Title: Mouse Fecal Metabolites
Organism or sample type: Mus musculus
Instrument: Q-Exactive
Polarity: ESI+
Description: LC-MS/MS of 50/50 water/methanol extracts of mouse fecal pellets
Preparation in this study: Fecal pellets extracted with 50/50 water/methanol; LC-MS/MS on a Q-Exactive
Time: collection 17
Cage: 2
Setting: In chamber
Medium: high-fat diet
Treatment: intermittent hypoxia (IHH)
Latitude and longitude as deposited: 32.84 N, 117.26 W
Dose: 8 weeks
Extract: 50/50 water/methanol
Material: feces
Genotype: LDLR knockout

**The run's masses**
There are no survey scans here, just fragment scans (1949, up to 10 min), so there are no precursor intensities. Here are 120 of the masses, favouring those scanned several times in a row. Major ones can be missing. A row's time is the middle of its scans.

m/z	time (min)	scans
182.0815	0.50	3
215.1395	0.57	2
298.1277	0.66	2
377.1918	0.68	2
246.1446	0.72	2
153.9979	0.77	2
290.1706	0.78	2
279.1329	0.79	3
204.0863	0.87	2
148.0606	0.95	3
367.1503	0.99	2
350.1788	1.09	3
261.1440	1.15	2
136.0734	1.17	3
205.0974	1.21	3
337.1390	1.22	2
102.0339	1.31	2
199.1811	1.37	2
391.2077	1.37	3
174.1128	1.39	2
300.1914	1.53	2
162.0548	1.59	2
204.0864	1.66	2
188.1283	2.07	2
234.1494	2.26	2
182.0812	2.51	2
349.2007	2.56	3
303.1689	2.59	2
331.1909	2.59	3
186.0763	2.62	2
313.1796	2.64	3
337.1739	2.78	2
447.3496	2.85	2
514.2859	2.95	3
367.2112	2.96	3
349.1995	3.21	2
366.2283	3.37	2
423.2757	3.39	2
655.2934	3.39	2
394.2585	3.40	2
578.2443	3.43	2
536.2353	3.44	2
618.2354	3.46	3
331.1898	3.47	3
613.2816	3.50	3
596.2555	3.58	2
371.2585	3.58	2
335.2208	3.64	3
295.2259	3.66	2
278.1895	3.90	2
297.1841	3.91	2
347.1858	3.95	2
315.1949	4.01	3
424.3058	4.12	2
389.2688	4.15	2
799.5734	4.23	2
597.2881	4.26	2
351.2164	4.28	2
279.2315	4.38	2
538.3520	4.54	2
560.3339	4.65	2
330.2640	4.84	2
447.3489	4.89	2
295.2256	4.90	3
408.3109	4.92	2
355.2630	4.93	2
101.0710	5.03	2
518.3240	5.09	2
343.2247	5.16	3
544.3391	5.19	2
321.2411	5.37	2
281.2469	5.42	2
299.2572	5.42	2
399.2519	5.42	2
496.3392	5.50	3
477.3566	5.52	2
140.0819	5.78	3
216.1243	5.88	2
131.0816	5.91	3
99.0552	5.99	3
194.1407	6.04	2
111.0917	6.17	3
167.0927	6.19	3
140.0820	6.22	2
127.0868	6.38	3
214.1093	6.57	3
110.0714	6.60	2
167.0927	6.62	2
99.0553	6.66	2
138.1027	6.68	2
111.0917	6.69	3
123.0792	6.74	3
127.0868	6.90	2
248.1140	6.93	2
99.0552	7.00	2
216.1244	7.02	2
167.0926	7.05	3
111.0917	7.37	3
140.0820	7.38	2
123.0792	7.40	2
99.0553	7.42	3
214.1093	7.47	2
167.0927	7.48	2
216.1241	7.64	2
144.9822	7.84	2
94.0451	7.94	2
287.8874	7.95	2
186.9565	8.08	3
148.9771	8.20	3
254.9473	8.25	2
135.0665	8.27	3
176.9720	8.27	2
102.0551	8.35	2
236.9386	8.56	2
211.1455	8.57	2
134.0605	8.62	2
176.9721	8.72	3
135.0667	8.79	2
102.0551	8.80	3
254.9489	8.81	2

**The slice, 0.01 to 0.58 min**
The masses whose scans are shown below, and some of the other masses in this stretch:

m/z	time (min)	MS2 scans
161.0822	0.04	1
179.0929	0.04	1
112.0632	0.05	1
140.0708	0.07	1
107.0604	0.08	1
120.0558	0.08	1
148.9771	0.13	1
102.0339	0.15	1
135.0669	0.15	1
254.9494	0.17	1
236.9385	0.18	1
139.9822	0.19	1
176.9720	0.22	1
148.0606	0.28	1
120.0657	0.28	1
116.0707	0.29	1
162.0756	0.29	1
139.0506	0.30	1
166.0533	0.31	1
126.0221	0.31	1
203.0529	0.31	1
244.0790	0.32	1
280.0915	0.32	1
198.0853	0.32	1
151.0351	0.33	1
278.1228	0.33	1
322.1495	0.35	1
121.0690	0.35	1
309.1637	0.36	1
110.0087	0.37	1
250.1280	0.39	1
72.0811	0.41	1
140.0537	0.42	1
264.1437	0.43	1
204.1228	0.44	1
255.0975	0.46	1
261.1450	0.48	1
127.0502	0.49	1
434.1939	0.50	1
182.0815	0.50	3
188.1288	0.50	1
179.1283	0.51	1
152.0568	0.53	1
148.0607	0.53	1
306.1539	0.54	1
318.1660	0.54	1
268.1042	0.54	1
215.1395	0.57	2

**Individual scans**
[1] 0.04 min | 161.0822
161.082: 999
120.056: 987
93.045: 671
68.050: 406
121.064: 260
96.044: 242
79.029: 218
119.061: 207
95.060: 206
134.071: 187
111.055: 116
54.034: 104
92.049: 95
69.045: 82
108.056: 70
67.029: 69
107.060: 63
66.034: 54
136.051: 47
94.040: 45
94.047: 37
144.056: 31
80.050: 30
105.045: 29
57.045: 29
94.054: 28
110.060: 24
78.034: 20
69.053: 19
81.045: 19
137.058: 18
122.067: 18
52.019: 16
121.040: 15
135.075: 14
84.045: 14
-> Composition C8H9N4+; not identified further. Estimated probability 1.00.
Fragment ions: 161.082: precursor; 134.071: C7H8N3+ (loss of HCN); 121.064: C6H7N3+•; 120.056: C6H6N3+ (loss of C2H3N); 119.061: C7H7N2+ (loss of CH2N2); 108.056: C5H6N3+ (loss of C3H3N); 107.060: C6H7N2+ (loss of C2H2N2); 95.060: C5H7N2+ (loss of C3H2N2); 94.040: C4H4N3+ (loss of C4H5N); 93.045: C5H5N2+ (loss of C3H4N2); 92.049: C6H6N+ (loss of C2H3N3); 79.029: C4H3N2+ (loss of C4H6N2); 69.045: C3H5N2+ (loss of C5H4N2); 68.050: C4H6N+ (loss of C4H3N3); 67.029: C3H3N2+ (loss of C5H6N2); 66.034: C4H4N+ (loss of C4H5N3); 54.034: C3H4N+ (loss of C5H5N3)

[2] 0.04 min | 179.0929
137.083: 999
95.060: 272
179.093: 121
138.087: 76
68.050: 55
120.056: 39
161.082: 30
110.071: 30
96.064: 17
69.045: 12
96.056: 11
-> Composition C8H11N4O+; not identified further. Estimated probability 1.00.
Fragment ions: 179.093: precursor; 137.083: C6H9N4+ (loss of C2H2O); 95.060: C5H7N2+ (loss of C3H4N2O); 68.050: C4H6N+ (loss of C4H5N3O)

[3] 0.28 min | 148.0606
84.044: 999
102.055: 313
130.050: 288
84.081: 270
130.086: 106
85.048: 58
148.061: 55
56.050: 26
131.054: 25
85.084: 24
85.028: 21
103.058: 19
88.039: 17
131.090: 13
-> Level 2: glutamic acid | C5H9NO4 | [M+H]+ | NC(CCC(=O)O)C(=O)O Isomers are not excluded. Belongs to Carboxylic acids and derivatives.
Fragment ions: 148.061: precursor; 130.050: C5H8NO3+ (loss of H2O); 102.055: C4H8NO2+ (loss of CH2O2); 85.028: C4H5O2+ (loss of CH5NO2); 84.044: C4H6NO+ (loss of CH2O2 + H2O); 56.050: C3H6N+ (loss of C2H4O4)

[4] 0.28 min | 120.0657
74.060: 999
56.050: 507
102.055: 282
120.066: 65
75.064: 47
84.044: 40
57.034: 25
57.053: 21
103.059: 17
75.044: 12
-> Ion C4H10NO3+, likely [M+H]+ of C4H9NO3; structure open. Estimated probability 1.00. Class: Carboxylic acids and derivatives.
Fragment ions: 120.066: precursor; 102.055: C4H8NO2+ (loss of H2O); 74.060: C3H8NO+ (loss of CH2O2); 56.050: C3H6N+ (loss of CH2O2 + H2O)
Ranked candidates for C4H9NO3 [M+H]+: threonine, CC(O)C(N)C(=O)O: 16%; something else: 84%

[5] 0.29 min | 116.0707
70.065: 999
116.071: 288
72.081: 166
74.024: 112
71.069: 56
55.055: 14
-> Composition C5H10NO2+; not identified further. Estimated probability 1.00. Class: Carboxylic acids and derivatives. Possibly formed in the source.
Fragment ions: 116.071: precursor; 74.024: C2H4NO2+ (loss of C3H6); 72.081: C4H10N+ (loss of CO2); 70.065: C4H8N+ (loss of CH2O2)

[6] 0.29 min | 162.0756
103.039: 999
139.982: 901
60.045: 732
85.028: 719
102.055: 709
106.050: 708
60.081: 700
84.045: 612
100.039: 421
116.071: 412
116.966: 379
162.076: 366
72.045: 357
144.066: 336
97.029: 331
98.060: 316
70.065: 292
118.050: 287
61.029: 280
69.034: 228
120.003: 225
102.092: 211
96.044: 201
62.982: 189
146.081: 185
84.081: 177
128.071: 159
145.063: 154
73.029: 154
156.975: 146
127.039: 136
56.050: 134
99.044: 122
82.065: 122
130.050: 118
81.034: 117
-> Composition C6H12NO4+; not identified further. Estimated probability 1.00.
Fragment ions: 162.076: precursor; 144.066: C6H10NO3+ (loss of H2O); 130.050: C5H8NO3+ (loss of CH4O); 127.039: C6H7O3+ (loss of H2O + NH3); 118.050: C4H8NO3+ (loss of C2H4O); 116.071: C5H10NO2+ (loss of CH2O2); 106.050: C3H8NO3+ (loss of C3H4O); 103.039: C4H7O3+ (loss of C2H5NO); 102.055: C4H8NO2+ (loss of C2H4O2); 100.039: C4H6NO2+ (loss of C2H6O2); 99.044: C5H7O2+ (loss of CH5NO2); 98.060: C5H8NO+ (loss of CH2O2 + H2O); 97.029: C5H5O2+; 96.044: C5H6NO+; 85.028: C4H5O2+ (loss of C2H7NO2); 84.081: C5H10N+ (loss of CH2O4); 84.045: C4H6NO+ (loss of C2H6O3); 82.065: C5H8N+ (loss of CH4O4); 81.034: C5H5O+; 73.029: C3H5O2+ (loss of C3H7NO2); 72.045: C3H6NO+ (loss of C3H6O3); 70.065: C4H8N+ (loss of C2H4O4); 69.034: C4H5O+ (loss of C2H7NO3); 61.029: C2H5O2+ (loss of C4H7NO2); 60.081: C3H10N+ (loss of C3H2O4); 60.045: C2H6NO+ (loss of C4H6O3); 56.050: C3H6N+ (loss of C3H6O4)
Ranked candidates: Glucosamine, NC1C(O)OC(CO)C(O)C1O as [M+H-H2O]+: 11%; 2-amino-6-(hydroxymethyl)oxane-3,4,5-triol, NC1OC(CO)C(O)C(O)C1O as [M+H-H2O]+: 8%; 3-amino-3-deoxy-glucopyranose, NC1C(O)C(O)OC(CO)C1O as [M+H-H2O]+: 6%; 4-amino-6,8-dioxabicyclo[3.2.1]octane-2,3-diol, NC1C2OCC(O2)C(O)C1O as [M+H]+: 4%; 6-(aminomethyl)oxane-2,3,4,5-tetrol, NCC1OC(O)C(O)C(O)C1O as [M+H-H2O]+: 3%; something else: 68%

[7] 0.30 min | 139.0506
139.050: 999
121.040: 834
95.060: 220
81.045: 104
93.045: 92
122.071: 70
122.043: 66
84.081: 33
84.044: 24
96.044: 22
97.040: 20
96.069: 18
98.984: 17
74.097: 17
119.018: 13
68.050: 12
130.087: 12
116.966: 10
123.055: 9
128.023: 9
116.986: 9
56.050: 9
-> [M+H]+, C6H6N2O2, [nH]1cnc(C=CC(=O)O)c1, Urocanic acid [level 2]. (Organoheterocyclic compounds > Azoles).
Fragment ions: 139.050: precursor; 121.040: C6H5N2O+ (loss of H2O); 97.040: C4H5N2O+ (loss of C2H2O); 95.060: C5H7N2+ (loss of CO2); 93.045: C5H5N2+ (loss of CH2O2)

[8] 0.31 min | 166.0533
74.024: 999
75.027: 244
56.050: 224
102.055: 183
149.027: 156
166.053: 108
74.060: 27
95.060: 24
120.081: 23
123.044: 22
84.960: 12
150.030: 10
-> C5H11NO3S, seen as [M+H]+. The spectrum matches Methionine sulfoxide, CS(=O)CCC(N)C(=O)O (MSI level 2). Compound class: Organic acids and derivatives / Carboxylic acids and derivatives.
Fragment ions: 166.053: precursor; 149.027: C5H9O3S+ (loss of NH3); 102.055: C4H8NO2+ from *CCC(N)C(=O)O; 74.060: C3H8NO+ (loss of C2H4O2S); 74.024: C2H4NO2+ (loss of C3H8OS); 56.050: C3H6N+ (loss of C2H6O3S)

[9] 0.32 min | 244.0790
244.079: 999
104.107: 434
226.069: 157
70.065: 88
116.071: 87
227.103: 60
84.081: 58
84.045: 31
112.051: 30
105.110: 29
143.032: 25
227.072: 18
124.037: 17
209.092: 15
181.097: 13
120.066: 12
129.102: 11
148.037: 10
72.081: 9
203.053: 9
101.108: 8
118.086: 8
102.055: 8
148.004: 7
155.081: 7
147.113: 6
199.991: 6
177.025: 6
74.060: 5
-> Ion C8H15NNaO6+, likely [M+Na]+ of C8H15NO6; structure open. Estimated probability 0.98. Class: Organooxygen compounds.
Fragment ions: 244.079: precursor; 226.069: C8H13NNaO5+ (loss of H2O); 143.032: C4H8NaO4+ (loss of C4H7NO2); 124.037: C4H7NNaO2+ (loss of C4H8O4); 116.071: C5H10NO2+ (loss of C3H5NaO4); 104.107: C5H14NO+ (loss of C3HNaO5); 84.081: C5H10N+ (loss of C3H5NaO6); 84.045: C4H6NO+ (loss of C4H9NaO5); 70.065: C4H8N+ (loss of C4H7NaO6)
Ranked candidates for C8H15NO6 [M+Na]+: C=C(O)NC1C(O)OC(CO)C(O)C1O: 9%; N-Acetyl-D-Mannosamine, CC(=O)NC(C=O)C(O)C(O)C(O)CO: 4%; something else: 87%

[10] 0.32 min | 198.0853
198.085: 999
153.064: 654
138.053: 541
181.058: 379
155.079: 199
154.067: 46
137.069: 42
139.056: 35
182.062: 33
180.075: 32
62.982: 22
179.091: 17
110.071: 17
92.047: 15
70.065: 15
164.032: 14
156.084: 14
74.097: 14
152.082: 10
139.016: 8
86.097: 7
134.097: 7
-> [M+Na]+, C6H13N3O3, NC(=O)NCCCC(N)C(=O)O, Citrulline [level 2]. Compound class: Organic acids and derivatives / Carboxylic acids and derivatives.
Fragment ions: 198.085: precursor; 181.058: C6H10N2NaO3+ (loss of NH3); 180.075: C6H11N3NaO2+ (loss of H2O); 155.079: C5H12N2NaO2+ (loss of HNCO); 153.064: C5H10N2NaO2+ (loss of CH3NO); 138.053: C5H9NNaO2+ (loss of CH4N2O); 137.069: C5H10N2NaO+ (loss of CH3NO2); 92.047: C4H7NNa+ (loss of C2H6N2O3)

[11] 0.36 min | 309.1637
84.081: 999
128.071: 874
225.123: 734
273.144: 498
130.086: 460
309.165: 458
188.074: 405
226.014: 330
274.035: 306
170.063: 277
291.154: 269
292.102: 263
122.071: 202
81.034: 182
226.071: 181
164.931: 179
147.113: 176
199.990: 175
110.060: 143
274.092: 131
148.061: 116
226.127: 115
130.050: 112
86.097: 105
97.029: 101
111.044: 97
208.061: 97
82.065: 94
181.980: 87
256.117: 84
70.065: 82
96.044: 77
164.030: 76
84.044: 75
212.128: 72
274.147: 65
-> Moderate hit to fructosyl-lysine, C(CCCNCC(=O)C(O)C(O)C(O)CO)C(N)C(=O)O; C12H24N2O7 as [M+H]+. The formula is firmer than the structure. Belongs to Carboxylic acids and derivatives.
Fragment ions: 309.165: precursor; 291.154: C12H23N2O6+ (loss of H2O); 273.144: C12H21N2O5+ (loss of 2 H2O); 256.117: C12H18NO5+ (loss of 2 H2O + NH3); 225.123: C11H17N2O3+; 212.128: C11H18NO3+; 147.113: C6H15N2O2+ (loss of C6H10O5); 130.086: C6H12NO2+ (loss of C6H13NO5); 128.071: C6H10NO2+ (loss of C6H15NO5); 111.044: C6H7O2+; 110.060: C6H8NO+; 96.044: C5H6NO+; 86.097: C5H12N+; 84.081: C5H10N+; 82.065: C5H8N+; 81.034: C5H5O+

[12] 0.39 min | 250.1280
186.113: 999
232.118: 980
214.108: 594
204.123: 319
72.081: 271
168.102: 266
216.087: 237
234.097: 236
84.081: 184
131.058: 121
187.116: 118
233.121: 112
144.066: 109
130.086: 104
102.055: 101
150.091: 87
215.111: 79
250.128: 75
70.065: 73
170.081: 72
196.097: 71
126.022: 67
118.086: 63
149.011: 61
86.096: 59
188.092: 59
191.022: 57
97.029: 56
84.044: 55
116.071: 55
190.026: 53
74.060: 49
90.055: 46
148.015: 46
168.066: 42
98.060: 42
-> Ion C10H20NO6+, likely [M+H]+ of C10H19NO6; structure open. Estimated probability 0.96. Class: Carboxylic acids and derivatives.
Fragment ions: 250.128: precursor; 234.097: C9H16NO6+ (loss of CH4); 232.118: C10H18NO5+ (loss of H2O); 216.087: C9H14NO5+; 214.108: C10H16NO4+ (loss of 2 H2O); 204.123: C9H18NO4+ (loss of CH2O2); 196.097: C10H14NO3+ (loss of 3 H2O); 188.092: C8H14NO4+ (loss of C2H6O2); 186.113: C9H16NO3+ (loss of CH2O2 + H2O); 170.081: C8H12NO3+; 168.102: C9H14NO2+; 168.066: C8H10NO3+; 150.091: C9H12NO+; 144.066: C6H10NO3+ (loss of C4H10O3); 130.086: C6H12NO2+ (loss of C4H8O4); 118.086: C5H12NO2+ (loss of C5H8O4); 116.071: C5H10NO2+ (loss of C5H10O4); 102.055: C4H8NO2+ (loss of C6H12O4); 98.060: C5H8NO+ (loss of C5H12O5); 97.029: C5H5O2+; 90.055: C3H8NO2+ (loss of C7H12O4); 86.096: C5H12N+ (loss of C5H8O6); 84.081: C5H10N+ (loss of C5H10O6); 84.044: C4H6NO+ (loss of C6H14O5); 74.060: C3H8NO+ (loss of C7H12O5); 72.081: C4H10N+ (loss of C6H10O6); 70.065: C4H8N+ (loss of C6H12O6)
Ranked candidates for C10H19NO6 [M+H]+: CC(C)C(NCC1(O)OCC(O)C1O)C(=O)O (in silico): 14%; CC(C)C(NCC(=O)C(O)C(O)CO)C(=O)O: 13%; O=C(O)CCCCNCC1(O)OCC(O)C1O: 4%; something else: 69%

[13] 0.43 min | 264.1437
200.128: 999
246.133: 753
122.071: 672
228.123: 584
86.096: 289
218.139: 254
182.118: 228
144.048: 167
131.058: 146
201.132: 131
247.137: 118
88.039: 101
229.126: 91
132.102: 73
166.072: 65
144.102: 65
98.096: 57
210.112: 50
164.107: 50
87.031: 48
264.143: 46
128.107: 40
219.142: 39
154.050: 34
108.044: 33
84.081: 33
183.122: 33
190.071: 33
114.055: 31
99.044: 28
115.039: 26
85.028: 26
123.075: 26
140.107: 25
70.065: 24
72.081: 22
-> Ion C11H22NO6+, likely [M+H]+ of C11H21NO6; structure open. Estimated probability 0.99. Class: Carboxylic acids and derivatives.
Fragment ions: 264.143: precursor; 246.133: C11H20NO5+ (loss of H2O); 228.123: C11H18NO4+ (loss of 2 H2O); 218.139: C10H20NO4+ (loss of CH2O2); 210.112: C11H16NO3+ (loss of 3 H2O); 200.128: C10H18NO3+ (loss of CH2O2 + H2O); 182.118: C10H16NO2+; 164.107: C10H14NO+; 144.102: C7H14NO2+ (loss of C4H8O4); 132.102: C6H14NO2+ (loss of C5H8O4); 98.096: C6H12N+ (loss of C5H10O6); 88.039: C3H6NO2+ (loss of C8H16O4); 86.096: C5H12N+ (loss of C6H10O6)
Ranked candidates for C11H21NO6 [M+H]+: CC(C)CC(NCC(=O)C(O)C(O)CO)C(=O)O: 19%; CC(C)CC(NCC1(O)OCC(O)C1O)C(=O)O (in silico): 6%; something else: 75%

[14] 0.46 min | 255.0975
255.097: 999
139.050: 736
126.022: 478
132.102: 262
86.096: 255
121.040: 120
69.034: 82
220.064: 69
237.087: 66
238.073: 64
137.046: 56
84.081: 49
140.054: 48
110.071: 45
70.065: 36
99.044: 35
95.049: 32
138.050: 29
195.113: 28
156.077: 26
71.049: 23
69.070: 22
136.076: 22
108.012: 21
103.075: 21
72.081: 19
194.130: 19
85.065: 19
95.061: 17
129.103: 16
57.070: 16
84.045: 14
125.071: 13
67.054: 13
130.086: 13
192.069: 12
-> Tentative composition C11H15N2O5+. Estimated probability 0.70.
Fragment ions: 255.097: precursor; 237.087: C11H13N2O4+ (loss of H2O); 139.050: C6H7N2O2+ (loss of C5H8O3); 121.040: C6H5N2O+ (loss of C5H10O4); 99.044: C5H7O2+ (loss of C6H8N2O3); 95.049: C6H7O+ (loss of C5H8N2O4); 86.096: C5H12N+ (loss of C6H3NO5); 84.081: C5H10N+ (loss of C6H5NO5); 70.065: C4H8N+ (loss of C7H7NO5); 69.034: C4H5O+ (loss of C7H10N2O4)

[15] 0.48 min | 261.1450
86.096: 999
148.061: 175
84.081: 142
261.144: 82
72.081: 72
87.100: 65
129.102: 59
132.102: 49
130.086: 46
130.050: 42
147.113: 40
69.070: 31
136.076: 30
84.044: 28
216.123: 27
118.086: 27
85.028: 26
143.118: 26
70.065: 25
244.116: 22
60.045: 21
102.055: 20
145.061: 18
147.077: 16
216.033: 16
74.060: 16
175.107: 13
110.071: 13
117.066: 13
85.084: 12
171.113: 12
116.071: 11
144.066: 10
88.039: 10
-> [M+H]+, C11H20N2O5, C(CC(NC(=O)C(N)CC(C)C)C(=O)O)C(=O)O, Leu-Glu [level 2] Stereochemistry is not determined. Belongs to Organic acids and derivatives / Carboxylic acids and derivatives.
Fragment ions: 261.144: precursor; 171.113: C8H15N2O2+ (loss of C3H6O3); 148.061: C5H10NO4+ (loss of C6H11NO); 147.113: C6H15N2O2+ (loss of C5H6O3); 147.077: C5H11N2O3+ (loss of C6H10O2); 145.061: C5H9N2O3+ (loss of C6H12O2); 143.118: C7H15N2O+ (loss of C4H6O4); 136.076: C8H10NO+; 130.086: C6H12NO2+ (loss of C5H9NO3); 130.050: C5H8NO3+ (loss of C6H13NO2); 129.102: C6H13N2O+ (loss of C5H8O4); 118.086: C5H12NO2+ (loss of C6H9NO3); 116.071: C5H10NO2+ (loss of C6H11NO3); 102.055: C4H8NO2+ (loss of C7H13NO3); 86.096: C5H12N+ (loss of C6H9NO5); 85.028: C4H5O2+ (loss of C7H16N2O3); 84.081: C5H10N+ (loss of C6H11NO5); 84.044: C4H6NO+ (loss of C7H15NO4); 72.081: C4H10N+ (loss of C7H11NO5); 70.065: C4H8N+ (loss of C7H13NO5); 69.070: C5H9+ (loss of C6H12N2O5); 60.045: C2H6NO+

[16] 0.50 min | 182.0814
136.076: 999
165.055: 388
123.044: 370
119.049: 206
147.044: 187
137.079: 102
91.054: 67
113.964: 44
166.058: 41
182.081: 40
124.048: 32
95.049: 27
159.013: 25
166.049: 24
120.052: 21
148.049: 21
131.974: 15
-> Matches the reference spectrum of Tyrosine. Formula C9H11NO3, ion [M+H]+, structure C(=O)(O)C(N)Cc1ccc(O)cc1. Belongs to Organic acids and derivatives > Carboxylic acids and derivatives.
Fragment ions: 182.081: precursor; 165.055: C9H9O3+ (loss of NH3); 147.044: C9H7O2+ (loss of H2O + NH3); 136.076: C8H10NO+ (loss of CH2O2); 123.044: C7H7O2+ (loss of C2H5NO); 119.049: C8H7O+ (loss of CH5NO2); 95.049: C6H7O+ (loss of C3H5NO2); 91.054: C7H7+ (loss of C2H5NO3)

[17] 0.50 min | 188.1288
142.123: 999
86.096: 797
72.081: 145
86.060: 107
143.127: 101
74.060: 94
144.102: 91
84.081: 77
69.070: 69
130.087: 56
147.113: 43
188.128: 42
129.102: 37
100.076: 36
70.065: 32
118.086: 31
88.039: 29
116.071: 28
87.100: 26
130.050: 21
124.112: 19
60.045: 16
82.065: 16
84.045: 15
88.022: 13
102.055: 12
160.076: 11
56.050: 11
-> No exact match. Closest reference: Gly-Ile, CCC(C)C(NC(=O)CN)C(=O)O ([M+H]+ 189.1234), shifted by -0.9952 (+CH -N). That gives C9H17NO3 ([M+H]+). The formula is firmer than the structure.
Fragment ions: 188.128: precursor; 144.102: C7H14NO2+ (loss of C2H4O); 142.123: C8H16NO+ (loss of CH2O2); 130.087: C6H12NO2+ (loss of C3H6O); 130.050: C5H8NO3+ (loss of C4H10); 118.086: C5H12NO2+ (loss of C4H6O); 116.071: C5H10NO2+ (loss of C4H8O); 102.055: C4H8NO2+ (loss of C5H10O); 88.039: C3H6NO2+ (loss of C6H12O); 86.096: C5H12N+ (loss of C4H6O3); 86.060: C4H8NO+ (loss of C5H10O2); 84.081: C5H10N+ (loss of C4H8O3); 84.045: C4H6NO+ (loss of C5H12O2); 74.060: C3H8NO+ (loss of C6H10O2); 72.081: C4H10N+ (loss of C5H8O3); 70.065: C4H8N+ (loss of C5H10O3); 69.070: C5H9+ (loss of C4H9NO3); 60.045: C2H6NO+ (loss of C7H12O2); 56.050: C3H6N+ (loss of C6H12O3)

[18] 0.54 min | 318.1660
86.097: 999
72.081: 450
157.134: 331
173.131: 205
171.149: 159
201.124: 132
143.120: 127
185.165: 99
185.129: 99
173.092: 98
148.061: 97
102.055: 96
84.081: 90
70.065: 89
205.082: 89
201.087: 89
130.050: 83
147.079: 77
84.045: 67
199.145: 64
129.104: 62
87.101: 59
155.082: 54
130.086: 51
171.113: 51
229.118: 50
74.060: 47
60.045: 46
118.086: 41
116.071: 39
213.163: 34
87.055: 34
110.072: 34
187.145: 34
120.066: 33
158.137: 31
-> Ion C13H24N3O6+, likely [M+H]+ of C13H23N3O6; structure open. Estimated probability 1.00. Class: Polypeptides.
Fragment ions: 229.118: C10H17N2O4+ (loss of C3H7NO2); 205.082: C7H13N2O5+ (loss of C6H11NO); 201.124: C9H17N2O3+ (loss of C4H7NO3); 201.087: C8H13N2O4+ (loss of C5H11NO2); 199.145: C10H19N2O2+ (loss of C3H5NO4); 185.165: C10H21N2O+ (loss of C3H3NO5); 185.129: C9H17N2O2+ (loss of C4H7NO4); 173.092: C7H13N2O3+ (loss of C6H11NO3); 171.149: C9H19N2O+ (loss of C4H5NO5); 171.113: C8H15N2O2+ (loss of C5H9NO4); 157.134: C8H17N2O+ (loss of C5H7NO5); 155.082: C7H11N2O2+ (loss of C6H13NO4); 148.061: C5H10NO4+ (loss of C8H14N2O2); 130.086: C6H12NO2+ (loss of C7H12N2O4); 130.050: C5H8NO3+ (loss of C8H16N2O3); 118.086: C5H12NO2+; 102.055: C4H8NO2+; 86.097: C5H12N+; 84.081: C5H10N+; 84.045: C4H6NO+; 74.060: C3H8NO+; 72.081: C4H10N+; 70.065: C4H8N+; 60.045: C2H6NO+

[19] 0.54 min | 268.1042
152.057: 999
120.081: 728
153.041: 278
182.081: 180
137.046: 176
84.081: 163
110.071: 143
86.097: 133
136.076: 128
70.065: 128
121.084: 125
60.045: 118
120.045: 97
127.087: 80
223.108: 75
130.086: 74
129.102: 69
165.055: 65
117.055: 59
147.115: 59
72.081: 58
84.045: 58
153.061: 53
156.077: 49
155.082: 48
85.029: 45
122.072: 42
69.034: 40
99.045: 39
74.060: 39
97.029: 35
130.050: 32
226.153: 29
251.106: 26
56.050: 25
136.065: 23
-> Ion C10H14N5O4+, likely [M+H]+ of C10H13N5O4; structure open. Estimated probability 0.96. Class: Purine nucleosides.
Fragment ions: 156.077: C6H10N3O2+ (loss of C4H4N2O2); 155.082: C7H11N2O2+ (loss of C3H3N3O2); 153.041: C5H5N4O2+ (loss of C5H9NO2); 152.057: C5H6N5O+ (loss of C5H8O3); 137.046: C5H5N4O+ (loss of C5H9NO3); 136.076: C8H10NO+ (loss of C2H4N4O3); 130.086: C6H12NO2+ (loss of C4H2N4O2); 127.087: C6H11N2O+ (loss of C4H3N3O3); 122.072: C6H8N3+ (loss of C4H6N2O4); 120.081: C8H10N+ (loss of C2H4N4O4); 120.045: C7H6NO+ (loss of C3H8N4O3); 117.055: C5H9O3+ (loss of C5H5N5O); 110.071: C5H8N3+ (loss of C5H6N2O4); 85.029: C4H5O2+ (loss of C6H9N5O2); 84.081: C5H10N+ (loss of C5H4N4O4); 84.045: C4H6NO+ (loss of C6H8N4O3); 72.081: C4H10N+ (loss of C6H4N4O4); 70.065: C4H8N+ (loss of C6H6N4O4); 69.034: C4H5O+ (loss of C6H9N5O3); 60.045: C2H6NO+
Ranked candidates for C10H13N5O4 [M+H]+: 2'-Deoxyguanosine, N=c1nc(O)c2ncn(C3CC(O)C(CO)O3)c2[nH]1: 34%; something else: 66%

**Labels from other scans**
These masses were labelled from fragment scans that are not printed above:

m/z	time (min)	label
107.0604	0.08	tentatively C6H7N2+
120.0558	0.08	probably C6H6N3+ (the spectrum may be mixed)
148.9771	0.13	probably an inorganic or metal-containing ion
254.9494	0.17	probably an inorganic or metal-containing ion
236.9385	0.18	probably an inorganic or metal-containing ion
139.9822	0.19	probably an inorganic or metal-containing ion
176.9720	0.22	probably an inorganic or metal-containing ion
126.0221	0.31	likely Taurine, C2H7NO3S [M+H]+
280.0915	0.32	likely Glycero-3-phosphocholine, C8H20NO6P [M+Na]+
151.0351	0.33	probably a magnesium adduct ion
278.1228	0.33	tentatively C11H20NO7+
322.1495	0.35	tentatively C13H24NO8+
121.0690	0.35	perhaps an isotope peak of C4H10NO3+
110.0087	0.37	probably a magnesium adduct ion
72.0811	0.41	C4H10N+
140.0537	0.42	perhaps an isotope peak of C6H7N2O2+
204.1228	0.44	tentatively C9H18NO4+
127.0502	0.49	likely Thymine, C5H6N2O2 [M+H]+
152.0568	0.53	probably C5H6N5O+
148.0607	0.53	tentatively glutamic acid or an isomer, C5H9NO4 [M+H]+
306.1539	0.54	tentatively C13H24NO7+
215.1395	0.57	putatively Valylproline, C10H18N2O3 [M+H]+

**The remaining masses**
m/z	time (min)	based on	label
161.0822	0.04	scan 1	C8H9N4+
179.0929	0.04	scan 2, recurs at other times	C8H11N4O+ (perhaps background, or a peak's tail)
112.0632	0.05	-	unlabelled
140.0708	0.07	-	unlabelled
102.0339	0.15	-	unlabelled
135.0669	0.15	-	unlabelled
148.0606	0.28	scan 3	putatively glutamic acid, C5H9NO4 [M+H]+
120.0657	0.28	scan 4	probably C4H9NO3 [M+H]+
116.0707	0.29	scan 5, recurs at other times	C5H10NO2+ (perhaps background, or a peak's tail)
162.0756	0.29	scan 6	C6H12NO4+
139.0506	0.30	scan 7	putatively Urocanic acid, C6H6N2O2 [M+H]+
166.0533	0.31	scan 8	putatively Methionine sulfoxide, C5H11NO3S [M+H]+
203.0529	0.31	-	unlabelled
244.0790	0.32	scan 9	probably C8H15NO6 [M+Na]+
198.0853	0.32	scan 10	putatively Citrulline, C6H13N3O3 [M+Na]+
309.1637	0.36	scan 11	tentatively fructosyl-lysine or an isomer, C12H24N2O7 [M+H]+
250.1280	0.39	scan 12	probably C10H19NO6 [M+H]+
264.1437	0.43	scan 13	probably C11H21NO6 [M+H]+
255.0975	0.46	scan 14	tentatively C11H15N2O5+
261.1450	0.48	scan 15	putatively Leu-Glu or an isomer, C11H20N2O5 [M+H]+
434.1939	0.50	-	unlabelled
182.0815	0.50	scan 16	putatively Tyrosine, C9H11NO3 [M+H]+
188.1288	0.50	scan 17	probably C9H17NO3 [M+H]+
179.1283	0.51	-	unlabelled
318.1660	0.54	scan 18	probably C13H23N3O6 [M+H]+
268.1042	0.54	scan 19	probably C10H13N5O4 [M+H]+